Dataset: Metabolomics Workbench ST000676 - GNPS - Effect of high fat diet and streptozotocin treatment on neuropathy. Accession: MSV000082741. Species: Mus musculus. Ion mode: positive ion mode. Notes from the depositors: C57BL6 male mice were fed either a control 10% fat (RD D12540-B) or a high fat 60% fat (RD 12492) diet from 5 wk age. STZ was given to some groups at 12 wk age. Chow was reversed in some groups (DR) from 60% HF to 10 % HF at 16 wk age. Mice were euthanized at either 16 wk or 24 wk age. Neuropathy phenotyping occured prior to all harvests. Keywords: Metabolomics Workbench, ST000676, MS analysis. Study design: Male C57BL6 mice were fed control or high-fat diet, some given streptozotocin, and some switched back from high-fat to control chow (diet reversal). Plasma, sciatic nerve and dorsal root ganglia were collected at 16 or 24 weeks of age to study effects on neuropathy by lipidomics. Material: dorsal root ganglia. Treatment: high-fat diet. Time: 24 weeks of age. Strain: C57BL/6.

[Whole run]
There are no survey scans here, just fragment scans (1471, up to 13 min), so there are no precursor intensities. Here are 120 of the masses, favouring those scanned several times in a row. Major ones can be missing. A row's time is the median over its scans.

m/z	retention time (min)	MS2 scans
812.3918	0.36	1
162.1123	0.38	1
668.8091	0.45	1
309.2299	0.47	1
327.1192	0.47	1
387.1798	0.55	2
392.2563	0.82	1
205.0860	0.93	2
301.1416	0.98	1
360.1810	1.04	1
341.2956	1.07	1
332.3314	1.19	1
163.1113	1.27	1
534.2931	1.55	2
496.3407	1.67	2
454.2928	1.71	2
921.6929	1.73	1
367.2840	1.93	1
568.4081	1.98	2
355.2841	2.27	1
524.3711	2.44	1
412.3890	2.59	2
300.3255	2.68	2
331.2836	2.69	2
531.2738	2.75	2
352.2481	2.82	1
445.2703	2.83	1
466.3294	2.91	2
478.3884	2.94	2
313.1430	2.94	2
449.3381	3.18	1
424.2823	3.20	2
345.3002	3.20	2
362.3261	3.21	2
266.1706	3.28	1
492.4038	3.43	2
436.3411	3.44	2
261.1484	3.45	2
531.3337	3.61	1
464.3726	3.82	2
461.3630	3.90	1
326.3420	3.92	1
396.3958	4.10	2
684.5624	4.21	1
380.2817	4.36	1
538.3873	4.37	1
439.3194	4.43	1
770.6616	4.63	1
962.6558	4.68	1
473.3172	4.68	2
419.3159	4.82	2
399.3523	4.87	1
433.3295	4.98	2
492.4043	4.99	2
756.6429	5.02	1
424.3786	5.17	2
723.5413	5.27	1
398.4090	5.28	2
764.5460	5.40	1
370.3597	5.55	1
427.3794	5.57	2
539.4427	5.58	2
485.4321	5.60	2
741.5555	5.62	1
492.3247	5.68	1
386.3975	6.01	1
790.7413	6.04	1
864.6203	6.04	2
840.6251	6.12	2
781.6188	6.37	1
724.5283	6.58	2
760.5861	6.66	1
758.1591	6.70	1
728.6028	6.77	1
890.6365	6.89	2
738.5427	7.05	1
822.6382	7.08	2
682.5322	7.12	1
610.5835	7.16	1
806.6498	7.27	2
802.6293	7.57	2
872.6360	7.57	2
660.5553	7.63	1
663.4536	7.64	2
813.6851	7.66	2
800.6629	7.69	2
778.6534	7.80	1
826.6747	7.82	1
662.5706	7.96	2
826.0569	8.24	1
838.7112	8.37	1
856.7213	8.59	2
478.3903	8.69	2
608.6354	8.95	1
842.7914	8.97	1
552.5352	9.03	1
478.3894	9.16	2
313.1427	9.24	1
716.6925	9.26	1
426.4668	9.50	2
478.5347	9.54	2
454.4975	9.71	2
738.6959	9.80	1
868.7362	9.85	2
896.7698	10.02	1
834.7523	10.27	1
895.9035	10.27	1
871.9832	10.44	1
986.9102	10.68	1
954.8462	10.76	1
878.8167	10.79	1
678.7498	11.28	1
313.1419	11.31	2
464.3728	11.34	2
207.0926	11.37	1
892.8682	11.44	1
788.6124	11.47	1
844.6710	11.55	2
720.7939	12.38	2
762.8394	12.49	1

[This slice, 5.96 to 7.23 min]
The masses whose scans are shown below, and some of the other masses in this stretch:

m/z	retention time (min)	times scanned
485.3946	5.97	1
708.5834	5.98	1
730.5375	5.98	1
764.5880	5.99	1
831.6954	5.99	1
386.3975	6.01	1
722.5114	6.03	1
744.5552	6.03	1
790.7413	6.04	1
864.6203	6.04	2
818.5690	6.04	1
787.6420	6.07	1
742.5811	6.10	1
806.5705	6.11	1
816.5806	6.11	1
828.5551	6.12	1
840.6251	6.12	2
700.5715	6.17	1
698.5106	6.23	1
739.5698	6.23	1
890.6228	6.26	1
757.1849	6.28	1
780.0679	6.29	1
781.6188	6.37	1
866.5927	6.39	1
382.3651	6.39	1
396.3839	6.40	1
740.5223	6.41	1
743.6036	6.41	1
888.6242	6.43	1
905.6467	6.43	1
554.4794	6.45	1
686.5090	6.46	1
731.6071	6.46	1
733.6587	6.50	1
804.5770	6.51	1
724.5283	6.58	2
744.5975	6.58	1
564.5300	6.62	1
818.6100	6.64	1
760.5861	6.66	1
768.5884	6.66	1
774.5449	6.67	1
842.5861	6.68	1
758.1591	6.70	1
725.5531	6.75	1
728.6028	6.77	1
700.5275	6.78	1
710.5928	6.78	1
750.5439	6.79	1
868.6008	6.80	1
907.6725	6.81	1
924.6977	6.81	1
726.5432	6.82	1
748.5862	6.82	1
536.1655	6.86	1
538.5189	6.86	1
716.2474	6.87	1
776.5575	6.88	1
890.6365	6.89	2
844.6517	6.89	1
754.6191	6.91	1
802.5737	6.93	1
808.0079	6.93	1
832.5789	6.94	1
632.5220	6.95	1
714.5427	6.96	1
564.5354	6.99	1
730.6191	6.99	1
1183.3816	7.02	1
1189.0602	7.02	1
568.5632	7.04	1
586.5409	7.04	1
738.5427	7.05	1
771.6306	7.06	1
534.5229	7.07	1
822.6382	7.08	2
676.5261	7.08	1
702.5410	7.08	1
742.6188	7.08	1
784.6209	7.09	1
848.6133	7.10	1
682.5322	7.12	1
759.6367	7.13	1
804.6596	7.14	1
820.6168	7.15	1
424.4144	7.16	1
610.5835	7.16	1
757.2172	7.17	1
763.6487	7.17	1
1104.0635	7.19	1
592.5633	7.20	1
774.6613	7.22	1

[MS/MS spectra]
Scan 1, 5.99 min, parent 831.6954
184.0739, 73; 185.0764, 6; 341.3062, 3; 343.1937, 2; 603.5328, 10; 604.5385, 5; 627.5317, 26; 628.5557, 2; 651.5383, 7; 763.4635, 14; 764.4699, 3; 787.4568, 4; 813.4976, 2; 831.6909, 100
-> A weak lead: SM 42:0;O4, C47H97N2O8P, [M+H-H2O]+. (p = 0.52).
Peaks: m/z 184.0739 C5H15NO4P+ | m/z 831.6909 precursor

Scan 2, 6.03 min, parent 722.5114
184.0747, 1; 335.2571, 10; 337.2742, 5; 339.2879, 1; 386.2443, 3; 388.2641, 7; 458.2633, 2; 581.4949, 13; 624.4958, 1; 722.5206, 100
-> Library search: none. Ranked ion formulas (unconfirmed): C41H73NO7P+ 0.55. Top candidate: [M+H]+ of C41H72NO7P. If C41H73NO7P+: assigned ions: 581.4949 C39H65O3+, 458.2633 C23H41NO6P+, 388.2641 C27H34NO+, 386.2443 C20H37NO4P+, 337.2742 C21H37O3+, 335.2571 C21H35O3+, 184.0747 C12H10NO+. Precursor loses C2H8NO4P to 581.4949.

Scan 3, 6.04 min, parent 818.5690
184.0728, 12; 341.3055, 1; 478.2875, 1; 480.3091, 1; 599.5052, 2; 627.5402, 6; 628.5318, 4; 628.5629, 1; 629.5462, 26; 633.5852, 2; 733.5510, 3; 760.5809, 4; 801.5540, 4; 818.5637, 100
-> Best ion formula, uncertain: C47H81NO8P+. (p = 0.63). Class: Glycerophospholipids.
Peaks: m/z 184.0728 C5H15NO4P+ | m/z 341.3055 C21H41O3+ | m/z 599.5052 C39H67O4+ | m/z 628.5318 C40H70NO4+ loss of C7H11O4P | m/z 733.5510 C44H78O6P+ loss of C3H3NO2 | m/z 818.5637 precursor

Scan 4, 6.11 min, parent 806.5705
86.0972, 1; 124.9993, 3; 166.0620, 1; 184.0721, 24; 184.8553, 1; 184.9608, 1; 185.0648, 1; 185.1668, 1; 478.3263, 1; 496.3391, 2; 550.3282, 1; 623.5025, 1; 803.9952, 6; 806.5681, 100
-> [M+H]+ of PC 38:6, C46H80NO8P (rule-based lipid annotation).
Peaks: m/z 86.0972 C5H12N+ | m/z 124.9993 C2H6O4P+ | m/z 184.0721 C5H15NO4P+ | m/z 550.3282 C30H49NO6P+ | m/z 806.5681 precursor

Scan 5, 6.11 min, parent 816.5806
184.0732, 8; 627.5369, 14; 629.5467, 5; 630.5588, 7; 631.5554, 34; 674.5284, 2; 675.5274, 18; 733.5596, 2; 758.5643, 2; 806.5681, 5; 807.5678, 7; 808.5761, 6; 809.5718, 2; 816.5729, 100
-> Best ion formula, uncertain: C44H83NO10P+. This scan alone may not settle the call. (p = 0.69).
Peaks: m/z 184.0732 C5H15NO4P+ | m/z 627.5369 C41H71O4+ | m/z 630.5588 C37H77NO4P+ loss of C7H6O6 | m/z 674.5284 C41H73NO4P+ | m/z 758.5643 C42H81NO8P+ loss of C2H2O2 | m/z 816.5729 precursor

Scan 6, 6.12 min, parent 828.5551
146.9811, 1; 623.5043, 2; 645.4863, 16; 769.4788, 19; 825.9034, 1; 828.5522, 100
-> Appears at about the same time as scan 4, and together they fit one molecule, C46H80NO8P, as [M+H]+ there and [M+Na]+ here. Probably PC 38:6, C46H80NO8P, as [M+Na]+. This ion alone may not settle the call. (p = 0.79).
Peaks: m/z 769.4788 C43H71NaO8P+ loss of C3H9N | m/z 828.5522 precursor

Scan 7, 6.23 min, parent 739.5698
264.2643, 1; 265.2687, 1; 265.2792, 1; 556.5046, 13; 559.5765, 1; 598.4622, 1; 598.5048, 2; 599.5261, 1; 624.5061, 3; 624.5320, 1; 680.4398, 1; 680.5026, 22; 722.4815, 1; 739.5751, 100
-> Ion C40H81N2NaO6P+, likely [M+Na]+ of C40H81N2O6P; structure open. (p = 0.86).
Peaks: m/z 264.2643 C16H35NNa+ | m/z 598.4622 C34H65NO5P+ | m/z 624.5061 C35H72NNaO4P+ loss of C5H9NO2 | m/z 680.5026 C37H72NNaO6P+ loss of C3H9N | m/z 739.5751 precursor

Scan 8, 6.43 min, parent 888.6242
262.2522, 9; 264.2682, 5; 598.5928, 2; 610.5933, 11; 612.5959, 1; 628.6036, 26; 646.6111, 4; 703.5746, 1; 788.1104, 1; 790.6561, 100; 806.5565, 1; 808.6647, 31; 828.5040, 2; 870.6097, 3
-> A weak lead: SHexCer 42:3;O2, C48H89NO11S, [M+H]+. (p = 0.99).
Peaks: m/z 262.2522 C18H32N+ | m/z 264.2682 C18H34N+ | m/z 790.6561 C48H88NO7+ loss of H2O4S | m/z 808.6647 C48H90NO8+ loss of SO3

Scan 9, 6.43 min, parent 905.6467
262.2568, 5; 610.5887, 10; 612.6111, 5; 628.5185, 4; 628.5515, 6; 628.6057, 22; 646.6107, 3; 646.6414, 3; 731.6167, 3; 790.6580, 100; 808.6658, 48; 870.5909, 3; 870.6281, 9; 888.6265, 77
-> Elutes with scan 8, and the two masses fit one molecule, C48H89NO11S, as [M+H]+ there and [M+NH4]+ here. A weak lead: SHexCer 42:3;O2, C48H89NO11S, [M+NH4]+. (p = 0.53).
Peaks: m/z 628.5185 C36H70NO7+ | m/z 628.5515 C37H74NO6+ | m/z 790.6580 C45H92NO7S+ loss of C3HNO4 | m/z 808.6658 C48H90NO8+ loss of H3NO3S | m/z 888.6265 C48H90NO11S+ loss of NH3

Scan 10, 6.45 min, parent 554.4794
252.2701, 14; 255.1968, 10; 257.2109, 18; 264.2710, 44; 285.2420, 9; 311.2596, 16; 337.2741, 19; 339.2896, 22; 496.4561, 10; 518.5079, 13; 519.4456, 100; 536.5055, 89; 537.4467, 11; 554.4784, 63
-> Composition C33H64NO5+; not identified further. This scan alone may not settle the call.

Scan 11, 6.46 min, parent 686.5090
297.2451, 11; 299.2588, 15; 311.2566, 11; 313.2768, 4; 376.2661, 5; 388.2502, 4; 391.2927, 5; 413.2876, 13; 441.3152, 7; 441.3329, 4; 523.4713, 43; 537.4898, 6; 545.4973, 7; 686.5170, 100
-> Ion C38H73NO7P+, likely [M+H]+ of C38H72NO7P; structure open. (p = 0.81). Class: Glycerophospholipids. This scan alone may not settle the call.
Peaks: m/z 297.2451 C21H31N+• | m/z 299.2588 C18H35O3+ | m/z 311.2566 C19H35O3+ | m/z 376.2661 C26H34NO+ | m/z 441.3152 C25H46O4P+ | m/z 441.3329 C22H50O6P+ | m/z 523.4713 C33H63O4+ loss of C5H10NO3P | m/z 537.4898 C34H65O4+ loss of C4H8NO3P | m/z 686.5170 precursor

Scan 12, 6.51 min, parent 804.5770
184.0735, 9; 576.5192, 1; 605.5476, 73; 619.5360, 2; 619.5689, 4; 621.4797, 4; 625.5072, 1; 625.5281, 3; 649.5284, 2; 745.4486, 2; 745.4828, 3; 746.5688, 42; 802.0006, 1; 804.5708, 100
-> Ion C43H83NO10P+, likely [M+H]+ of C43H82NO10P; structure open. (p = 0.74).
Peaks: m/z 184.0735 C5H15NO4P+ | m/z 605.5476 C39H73O4+ loss of C4H10NO6P | m/z 619.5689 C40H75O4+ loss of C3H8NO6P | m/z 746.5688 C41H81NO8P+ loss of C2H2O2 | m/z 804.5708 precursor
Candidates for C43H82NO10P [M+H]+, with the chance of each: CCCCCCCCC=CCCCCCCCC(=O)OC(COC(=O)CCCCCCCCCCCCCCCCC)COP(=O)(O)OCCNCC(=O)O 0.20 | PT(18:0/18:1(9Z)), CCCCCCCCC=CCCCCCCCC(=O)OC(COC(=O)CCCCCCCCCCCCCCCCC)COP(=O)(O)OC(C)C(N)C(=O)O 0.07 | other 0.73

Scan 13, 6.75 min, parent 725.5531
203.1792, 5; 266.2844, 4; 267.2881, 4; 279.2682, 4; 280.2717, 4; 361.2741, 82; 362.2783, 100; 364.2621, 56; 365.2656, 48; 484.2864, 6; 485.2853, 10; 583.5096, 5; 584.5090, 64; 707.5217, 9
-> Best ion formula, uncertain: C42H78O7P+. This ion alone may not settle the call. (p = 0.51).
Peaks: m/z 203.1792 C15H23+ | m/z 361.2741 C23H37O3+ | m/z 364.2621 C22H36O4+• | m/z 583.5096 C39H67O3+

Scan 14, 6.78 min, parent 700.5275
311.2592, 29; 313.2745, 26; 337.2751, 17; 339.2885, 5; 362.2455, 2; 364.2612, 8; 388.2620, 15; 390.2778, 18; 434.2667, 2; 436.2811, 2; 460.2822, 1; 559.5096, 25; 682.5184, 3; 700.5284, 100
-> Ion C39H75NO7P+, likely [M+H]+ of C39H74NO7P; structure open. (p = 0.98). Class: Glycerophospholipids.
Peaks: m/z 311.2592 C19H35O3+ | m/z 313.2745 C19H37O3+ | m/z 337.2751 C21H37O3+ | m/z 339.2885 C21H39O3+ | m/z 388.2620 C20H39NO4P+ | m/z 390.2778 C20H41NO4P+ | m/z 434.2667 C21H41NO6P+ | m/z 436.2811 C21H43NO6P+ | m/z 460.2822 C23H43NO6P+ | m/z 559.5096 C37H67O3+ loss of C2H8NO4P | m/z 682.5184 C39H73NO6P+ loss of H2O | m/z 700.5284 precursor

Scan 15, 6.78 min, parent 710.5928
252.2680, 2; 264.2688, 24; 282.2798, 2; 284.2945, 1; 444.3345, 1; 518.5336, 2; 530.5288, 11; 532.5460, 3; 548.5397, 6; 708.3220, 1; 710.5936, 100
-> Composition C42H80NO7+; not identified further. (p = 1.00).
Peaks: m/z 252.2680 C17H34N+ | m/z 264.2688 C18H34N+ | m/z 282.2798 C18H36NO+ | m/z 530.5288 C36H68NO+ loss of C6H12O6 | m/z 532.5460 C36H70NO+ loss of C6H10O6 | m/z 548.5397 C36H70NO2+ loss of C6H10O5 | m/z 710.5936 precursor

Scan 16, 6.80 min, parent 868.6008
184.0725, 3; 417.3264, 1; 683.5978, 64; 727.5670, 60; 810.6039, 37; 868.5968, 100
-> PS 42:4, C48H86NO10P, [M+H]+; phosphatidylserine by its class-specific fragments.
Peaks: m/z 683.5978 C45H79O4+ loss of C3H8NO6P | m/z 868.5968 precursor

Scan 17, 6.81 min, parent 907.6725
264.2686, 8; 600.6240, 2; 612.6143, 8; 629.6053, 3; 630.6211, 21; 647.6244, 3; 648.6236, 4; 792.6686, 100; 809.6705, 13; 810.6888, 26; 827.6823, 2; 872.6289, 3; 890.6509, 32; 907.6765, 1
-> Ion C48H95N2O11S+, likely [M+NH4]+ of C48H91NO11S; structure open. (p = 0.93). Class: Sphingolipids.
Peaks: m/z 264.2686 C18H34N+ | m/z 612.6143 C39H82NOS+ | m/z 630.6211 C42H80NO2+

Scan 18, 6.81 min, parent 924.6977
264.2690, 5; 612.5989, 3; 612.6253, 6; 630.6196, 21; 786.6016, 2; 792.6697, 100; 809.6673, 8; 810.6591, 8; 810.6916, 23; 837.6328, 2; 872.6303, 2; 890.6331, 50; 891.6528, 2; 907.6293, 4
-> Best ion formula, uncertain: C48H98N3O11S+. This ion alone may not settle the call. (p = 0.65).
Peaks: m/z 264.2690 C18H34N+ | m/z 630.6196 C42H80NO2+ | m/z 810.6916 C47H92N3O7+

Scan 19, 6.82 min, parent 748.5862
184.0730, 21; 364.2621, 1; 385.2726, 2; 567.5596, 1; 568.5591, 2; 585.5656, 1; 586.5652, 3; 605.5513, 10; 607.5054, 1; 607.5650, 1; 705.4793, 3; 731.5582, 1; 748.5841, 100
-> Fragments are those of a phosphatidylcholine. Mass fits PC 33:0, C41H82NO8P, as [M+H]+.
Peaks: m/z 184.0730 C5H15NO4P+ | m/z 605.5513 C39H73O4+ | m/z 607.5054 C34H72O6P+ loss of C7H11NO2 | m/z 748.5841 precursor

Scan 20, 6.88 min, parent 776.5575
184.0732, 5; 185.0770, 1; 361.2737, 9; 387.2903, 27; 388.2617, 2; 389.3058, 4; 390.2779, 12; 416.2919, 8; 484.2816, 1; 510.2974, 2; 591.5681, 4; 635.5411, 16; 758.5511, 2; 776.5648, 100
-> Composition C45H79NO7P+; not identified further. (p = 0.99). Class: Glycerophospholipids.
Peaks: m/z 184.0732 C5H15NO4P+ | m/z 361.2737 C23H37O3+ | m/z 387.2903 C25H39O3+ | m/z 389.3058 C25H41O3+ | m/z 484.2816 C25H43NO6P+ | m/z 510.2974 C27H45NO6P+ | m/z 591.5681 C39H75O3+ loss of C6H4NO4P | m/z 635.5411 C43H71O3+ loss of C2H8NO4P | m/z 758.5511 C45H77NO6P+ loss of H2O | m/z 776.5648 precursor

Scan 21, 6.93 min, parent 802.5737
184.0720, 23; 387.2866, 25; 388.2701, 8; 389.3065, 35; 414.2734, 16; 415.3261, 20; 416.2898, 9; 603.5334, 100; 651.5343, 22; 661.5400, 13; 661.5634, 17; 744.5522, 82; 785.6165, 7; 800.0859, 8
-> Best ion formula, uncertain: C47H81NO7P+. This scan alone may not settle the call. (p = 0.73).
Peaks: m/z 184.0720 C5H15NO4P+ | m/z 387.2866 C25H39O3+ | m/z 389.3065 C25H41O3+ | m/z 416.2898 C22H43NO4P+ | m/z 603.5334 C39H71O4+ loss of C8H10NO3P

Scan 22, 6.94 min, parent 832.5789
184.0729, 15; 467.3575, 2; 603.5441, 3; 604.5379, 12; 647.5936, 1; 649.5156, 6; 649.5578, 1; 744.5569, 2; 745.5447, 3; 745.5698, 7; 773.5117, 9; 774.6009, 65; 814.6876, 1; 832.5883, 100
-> Best ion formula, uncertain: C46H84NNaO8P+. This scan alone may not settle the call.

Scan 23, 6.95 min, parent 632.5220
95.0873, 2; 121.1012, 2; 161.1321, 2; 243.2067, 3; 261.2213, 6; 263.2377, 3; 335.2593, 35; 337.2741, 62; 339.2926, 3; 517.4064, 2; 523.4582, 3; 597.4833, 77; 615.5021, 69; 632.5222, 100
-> Fragments are those of a diacylglycerol. Mass fits DG 18:2_18:3, C39H66O5, as [M+NH4]+.
Peaks: m/z 261.2213 C18H29O+ | m/z 263.2377 C18H31O+ | m/z 335.2593 C21H35O3+ | m/z 337.2741 C21H37O3+ | m/z 597.4833 C39H65O4+ loss of H2O + NH3 | m/z 615.5021 C39H67O5+ loss of NH3 | m/z 632.5222 precursor

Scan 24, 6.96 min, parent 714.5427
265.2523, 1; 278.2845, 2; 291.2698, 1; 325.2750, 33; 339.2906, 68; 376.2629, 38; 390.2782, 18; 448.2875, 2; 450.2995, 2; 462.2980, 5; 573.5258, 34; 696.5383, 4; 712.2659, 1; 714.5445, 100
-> Best ion formula, uncertain: C40H77NO7P+.
Peaks: m/z 325.2750 C20H37O3+ | m/z 339.2906 C21H39O3+ | m/z 462.2980 C23H45NO6P+ | m/z 573.5258 C38H69O3+ loss of C2H8NO4P | m/z 714.5445 precursor

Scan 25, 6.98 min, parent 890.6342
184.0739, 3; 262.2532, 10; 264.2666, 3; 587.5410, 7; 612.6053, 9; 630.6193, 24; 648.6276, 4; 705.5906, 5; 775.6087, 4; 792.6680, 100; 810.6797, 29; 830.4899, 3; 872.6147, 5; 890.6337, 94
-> A weak lead: SHexCer 42:2;O2, C48H91NO11S, [M+H]+. (p = 0.63).
Peaks: m/z 262.2532 C18H32N+ | m/z 612.6053 C42H78NO+ | m/z 630.6193 C42H80NO2+ | m/z 705.5906 C40H81O9+ loss of C8H11NO2S | m/z 792.6680 C48H90NO7+ loss of H2O4S | m/z 810.6797 C48H92NO8+ loss of SO3 | m/z 890.6337 precursor

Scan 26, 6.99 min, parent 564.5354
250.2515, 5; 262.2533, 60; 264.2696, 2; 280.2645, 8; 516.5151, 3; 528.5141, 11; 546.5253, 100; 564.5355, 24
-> A weak lead: Cer 36:2;O2, C36H69NO3, [M+H]+. (p = 0.58).
Peaks: m/z 250.2515 C17H32N+ | m/z 262.2533 C18H32N+ | m/z 280.2645 C18H34NO+ | m/z 528.5141 C36H66NO+ loss of 2 H2O | m/z 546.5253 C36H68NO2+ loss of H2O | m/z 564.5355 precursor

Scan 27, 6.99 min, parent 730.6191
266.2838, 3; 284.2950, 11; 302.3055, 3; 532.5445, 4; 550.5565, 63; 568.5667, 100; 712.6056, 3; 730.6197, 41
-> Probably HexCer 36:0;O2, C42H83NO8, as [M+H]+. (p = 0.81).
Peaks: m/z 284.2950 C18H38NO+ | m/z 550.5565 C36H72NO2+ loss of C6H12O6 | m/z 568.5667 C36H74NO3+ loss of C6H10O5 | m/z 730.6197 precursor

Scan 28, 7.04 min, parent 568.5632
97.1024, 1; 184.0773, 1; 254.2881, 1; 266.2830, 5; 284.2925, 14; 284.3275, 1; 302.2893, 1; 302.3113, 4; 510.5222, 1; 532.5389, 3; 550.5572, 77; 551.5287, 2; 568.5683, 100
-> Probably Cer 36:0;O2, C36H73NO3, as [M+H]+. (p = 0.83).
Peaks: m/z 266.2830 C18H36N+ | m/z 550.5572 C36H72NO2+ loss of H2O | m/z 568.5683 precursor

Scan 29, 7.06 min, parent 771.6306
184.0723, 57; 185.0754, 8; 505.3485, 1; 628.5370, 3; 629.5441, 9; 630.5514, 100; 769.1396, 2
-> A weak lead: SM 39:2;O2, C44H87N2O6P, [M+H]+. (p = 0.56).
Peaks: m/z 184.0723 C5H15NO4P+

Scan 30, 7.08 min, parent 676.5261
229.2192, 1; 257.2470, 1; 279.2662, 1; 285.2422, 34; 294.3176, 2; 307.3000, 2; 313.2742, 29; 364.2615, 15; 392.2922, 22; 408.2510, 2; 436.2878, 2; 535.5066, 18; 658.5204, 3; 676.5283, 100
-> Ion C37H75NO7P+, likely [M+H]+ of C37H74NO7P; structure open. (p = 1.00). Class: Glycerophospholipids.
Peaks: m/z 285.2422 C17H33O3+ | m/z 294.3176 C20H40N+ | m/z 307.3000 C21H39O+ | m/z 313.2742 C19H37O3+ | m/z 392.2922 C20H43NO4P+ | m/z 408.2510 C19H39NO6P+ | m/z 535.5066 C35H67O3+ loss of C2H8NO4P | m/z 658.5204 C37H73NO6P+ loss of H2O | m/z 676.5283 precursor

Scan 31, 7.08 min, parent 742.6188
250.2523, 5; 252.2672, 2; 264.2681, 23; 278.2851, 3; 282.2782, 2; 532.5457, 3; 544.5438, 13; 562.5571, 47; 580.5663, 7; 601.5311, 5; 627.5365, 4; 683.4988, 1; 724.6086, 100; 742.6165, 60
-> [M+H]+ of HexCer 37:1;O2, C43H83NO8. (p = 0.99).
Peaks: m/z 250.2523 C17H32N+ | m/z 264.2681 C18H34N+ | m/z 544.5438 C37H70NO+ loss of C6H14O7 | m/z 562.5571 C37H72NO2+ loss of C6H12O6 | m/z 580.5663 C37H74NO3+ loss of C6H10O5 | m/z 724.6086 C43H82NO7+ loss of H2O | m/z 742.6165 precursor

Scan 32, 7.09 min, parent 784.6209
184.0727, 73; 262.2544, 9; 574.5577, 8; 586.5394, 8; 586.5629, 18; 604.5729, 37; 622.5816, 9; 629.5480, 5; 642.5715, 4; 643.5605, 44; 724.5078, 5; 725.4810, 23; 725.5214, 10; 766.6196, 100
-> Level 4: C45H87NO7P+.
Peaks: m/z 184.0727 C5H15NO4P+ | m/z 262.2544 C18H32N+ | m/z 574.5577 C38H72NO2+ | m/z 629.5480 C41H73O4+

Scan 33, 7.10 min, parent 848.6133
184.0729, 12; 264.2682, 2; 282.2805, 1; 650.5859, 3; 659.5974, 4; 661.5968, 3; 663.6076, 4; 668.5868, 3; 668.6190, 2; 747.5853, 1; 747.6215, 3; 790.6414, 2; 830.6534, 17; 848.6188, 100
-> Best ion formula, uncertain: C49H87NO8P+. (p = 0.64).
Peaks: m/z 184.0729 C5H15NO4P+ | m/z 264.2682 C18H34N+ | m/z 282.2805 C18H36NO+ | m/z 659.5974 C43H79O4+ loss of C6H8NO4P | m/z 668.6190 C41H82NO5+ loss of C8H5O3P | m/z 747.6215 C49H81NO4+• | m/z 848.6188 precursor

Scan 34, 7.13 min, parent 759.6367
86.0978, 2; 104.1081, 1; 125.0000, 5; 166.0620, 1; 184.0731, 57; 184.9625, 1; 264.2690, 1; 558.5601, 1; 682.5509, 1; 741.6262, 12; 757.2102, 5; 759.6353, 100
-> sphingomyelin; SM 38:1;O2; C43H87N2O6P; [M+H]+.
Peaks: m/z 125.0000 C2H6O4P+ | m/z 184.0731 C5H15NO4P+ | m/z 741.6262 C43H86N2O5P+ loss of H2O | m/z 759.6353 precursor

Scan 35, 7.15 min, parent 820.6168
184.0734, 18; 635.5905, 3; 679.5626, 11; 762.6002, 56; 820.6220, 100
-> Best ion formula, uncertain: C48H87NO7P+.

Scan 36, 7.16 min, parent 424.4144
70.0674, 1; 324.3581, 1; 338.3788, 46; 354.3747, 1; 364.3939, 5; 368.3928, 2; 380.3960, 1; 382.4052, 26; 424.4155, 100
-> Best ion formula, uncertain: C27H54NO2+. (p = 0.76).
Peaks: m/z 338.3788 C23H48N+ loss of C4H6O2 | m/z 364.3939 C25H50N+ loss of C2H4O2 | m/z 382.4052 C25H52NO+ loss of C2H2O | m/z 424.4155 precursor

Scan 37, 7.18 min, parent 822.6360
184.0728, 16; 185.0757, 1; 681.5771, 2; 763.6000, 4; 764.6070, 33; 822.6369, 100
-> Probably PC O-40:5, C48H88NO7P, as [M+H]+. (p = 0.78).
Peaks: m/z 184.0728 C5H15NO4P+ | m/z 763.6000 C46H84O6P+ loss of C2H5NO | m/z 764.6070 C46H85O6P+• | m/z 822.6369 precursor

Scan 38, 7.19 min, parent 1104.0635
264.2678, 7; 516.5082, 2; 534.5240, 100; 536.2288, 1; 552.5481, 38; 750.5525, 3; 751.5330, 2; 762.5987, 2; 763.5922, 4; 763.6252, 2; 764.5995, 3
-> Composition C70H139N2O6+; not identified further. This ion alone may not settle the call. Much of the strong signal is not assigned to this ion.

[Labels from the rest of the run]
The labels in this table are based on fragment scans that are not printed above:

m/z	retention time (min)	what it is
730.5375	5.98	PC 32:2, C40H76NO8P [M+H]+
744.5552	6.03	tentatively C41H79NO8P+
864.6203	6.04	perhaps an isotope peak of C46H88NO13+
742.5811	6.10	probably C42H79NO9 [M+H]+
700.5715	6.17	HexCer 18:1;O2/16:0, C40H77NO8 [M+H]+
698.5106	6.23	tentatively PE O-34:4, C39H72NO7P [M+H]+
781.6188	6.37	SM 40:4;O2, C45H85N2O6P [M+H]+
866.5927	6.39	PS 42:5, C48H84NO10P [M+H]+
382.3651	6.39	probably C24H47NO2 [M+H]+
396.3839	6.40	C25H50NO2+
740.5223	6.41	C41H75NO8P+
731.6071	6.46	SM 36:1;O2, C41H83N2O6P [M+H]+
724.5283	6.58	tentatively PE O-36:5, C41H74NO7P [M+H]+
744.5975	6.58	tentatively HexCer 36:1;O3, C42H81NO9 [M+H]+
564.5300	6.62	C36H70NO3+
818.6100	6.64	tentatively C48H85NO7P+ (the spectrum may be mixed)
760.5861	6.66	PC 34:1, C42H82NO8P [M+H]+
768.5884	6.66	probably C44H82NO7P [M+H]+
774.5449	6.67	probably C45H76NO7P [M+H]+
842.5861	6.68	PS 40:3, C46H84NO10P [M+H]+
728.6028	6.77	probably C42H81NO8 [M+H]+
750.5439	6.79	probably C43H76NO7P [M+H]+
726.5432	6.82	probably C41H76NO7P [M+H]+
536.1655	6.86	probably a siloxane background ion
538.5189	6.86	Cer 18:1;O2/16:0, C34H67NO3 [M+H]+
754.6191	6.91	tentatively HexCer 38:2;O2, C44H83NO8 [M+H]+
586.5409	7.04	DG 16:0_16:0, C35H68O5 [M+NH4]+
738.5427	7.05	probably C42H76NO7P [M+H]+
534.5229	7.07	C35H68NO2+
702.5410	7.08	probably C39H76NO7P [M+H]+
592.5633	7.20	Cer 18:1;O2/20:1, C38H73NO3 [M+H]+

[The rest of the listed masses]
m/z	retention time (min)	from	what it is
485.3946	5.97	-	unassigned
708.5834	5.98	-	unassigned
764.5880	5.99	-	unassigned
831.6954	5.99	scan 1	tentatively SM 42:0;O4, C47H97N2O8P [M+H-H2O]+
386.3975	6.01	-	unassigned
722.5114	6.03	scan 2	unassigned
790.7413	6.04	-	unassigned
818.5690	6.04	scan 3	tentatively C47H81NO8P+
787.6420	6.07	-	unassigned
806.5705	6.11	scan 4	PC 38:6, C46H80NO8P [M+H]+
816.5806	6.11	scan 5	tentatively C44H83NO10P+
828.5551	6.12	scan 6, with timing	probably [M+Na]+ of the molecule that gives 806.5705 (PC 38:6)
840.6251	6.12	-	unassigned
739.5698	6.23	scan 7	probably C40H81N2O6P [M+Na]+
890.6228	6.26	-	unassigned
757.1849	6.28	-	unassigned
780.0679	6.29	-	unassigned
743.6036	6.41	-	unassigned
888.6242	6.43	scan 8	tentatively SHexCer 42:3;O2, C48H89NO11S [M+H]+
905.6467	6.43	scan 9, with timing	probably [M+NH4]+ of the molecule that gives 888.6242 (tentatively SHexCer 42:3;O2)
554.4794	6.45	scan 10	probably C33H64NO5+
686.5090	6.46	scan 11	probably C38H72NO7P [M+H]+
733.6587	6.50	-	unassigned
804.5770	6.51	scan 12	probably C43H82NO10P [M+H]+
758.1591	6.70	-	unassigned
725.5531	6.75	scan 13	tentatively C42H78O7P+
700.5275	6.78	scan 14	probably C39H74NO7P [M+H]+
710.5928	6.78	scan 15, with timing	probably [M+H-H2O]+ of the molecule that gives 728.6028 (C42H81NO8)
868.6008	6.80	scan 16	PS 42:4, C48H86NO10P [M+H]+
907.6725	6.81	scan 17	probably C48H91NO11S [M+NH4]+
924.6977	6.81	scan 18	tentatively C48H98N3O11S+
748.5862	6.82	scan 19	PC 33:0, C41H82NO8P [M+H]+
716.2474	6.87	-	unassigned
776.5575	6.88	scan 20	C45H79NO7P+
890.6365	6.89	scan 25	tentatively SHexCer 42:2;O2, C48H91NO11S [M+H]+
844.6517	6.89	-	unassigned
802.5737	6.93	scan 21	tentatively C47H81NO7P+
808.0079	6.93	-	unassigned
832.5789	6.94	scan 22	tentatively C46H84NNaO8P+
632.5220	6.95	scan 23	DG 18:2_18:3, C39H66O5 [M+NH4]+
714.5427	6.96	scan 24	tentatively C40H77NO7P+
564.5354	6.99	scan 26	tentatively Cer 36:2;O2, C36H69NO3 [M+H]+
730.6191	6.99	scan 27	likely HexCer 36:0;O2, C42H83NO8 [M+H]+
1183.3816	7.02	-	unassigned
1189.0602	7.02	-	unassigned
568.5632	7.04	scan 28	likely Cer 36:0;O2, C36H73NO3 [M+H]+
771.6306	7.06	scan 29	tentatively SM 39:2;O2, C44H87N2O6P [M+H]+
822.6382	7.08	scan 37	likely PC O-40:5, C48H88NO7P [M+H]+
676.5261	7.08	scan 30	probably C37H74NO7P [M+H]+
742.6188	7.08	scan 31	HexCer 37:1;O2, C43H83NO8 [M+H]+
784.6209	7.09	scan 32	C45H87NO7P+
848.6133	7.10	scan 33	tentatively C49H87NO8P+
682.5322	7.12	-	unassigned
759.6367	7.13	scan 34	SM 38:1;O2, C43H87N2O6P [M+H]+
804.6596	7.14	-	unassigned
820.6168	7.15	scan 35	tentatively C48H87NO7P+
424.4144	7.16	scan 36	tentatively C27H54NO2+
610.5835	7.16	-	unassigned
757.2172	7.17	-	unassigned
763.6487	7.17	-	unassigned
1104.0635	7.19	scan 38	probably C70H139N2O6+ (the spectrum may be mixed)
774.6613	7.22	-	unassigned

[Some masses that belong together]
- At 6.11 min, 2 masses probably come from one molecule, PC 38:6 (C46H80NO8P): 806.5705 [M+H]+ and 828.5551 [M+Na]+.
- At 6.43 min, 2 masses probably come from one molecule, tentatively SHexCer 42:3;O2 (C48H89NO11S): 888.6242 [M+H]+ and 905.6467 [M+NH4]+.
- At 6.77 min, 2 masses probably come from one molecule, C42H81NO8: 728.6028 [M+H]+ and 710.5928 [M+H-H2O]+.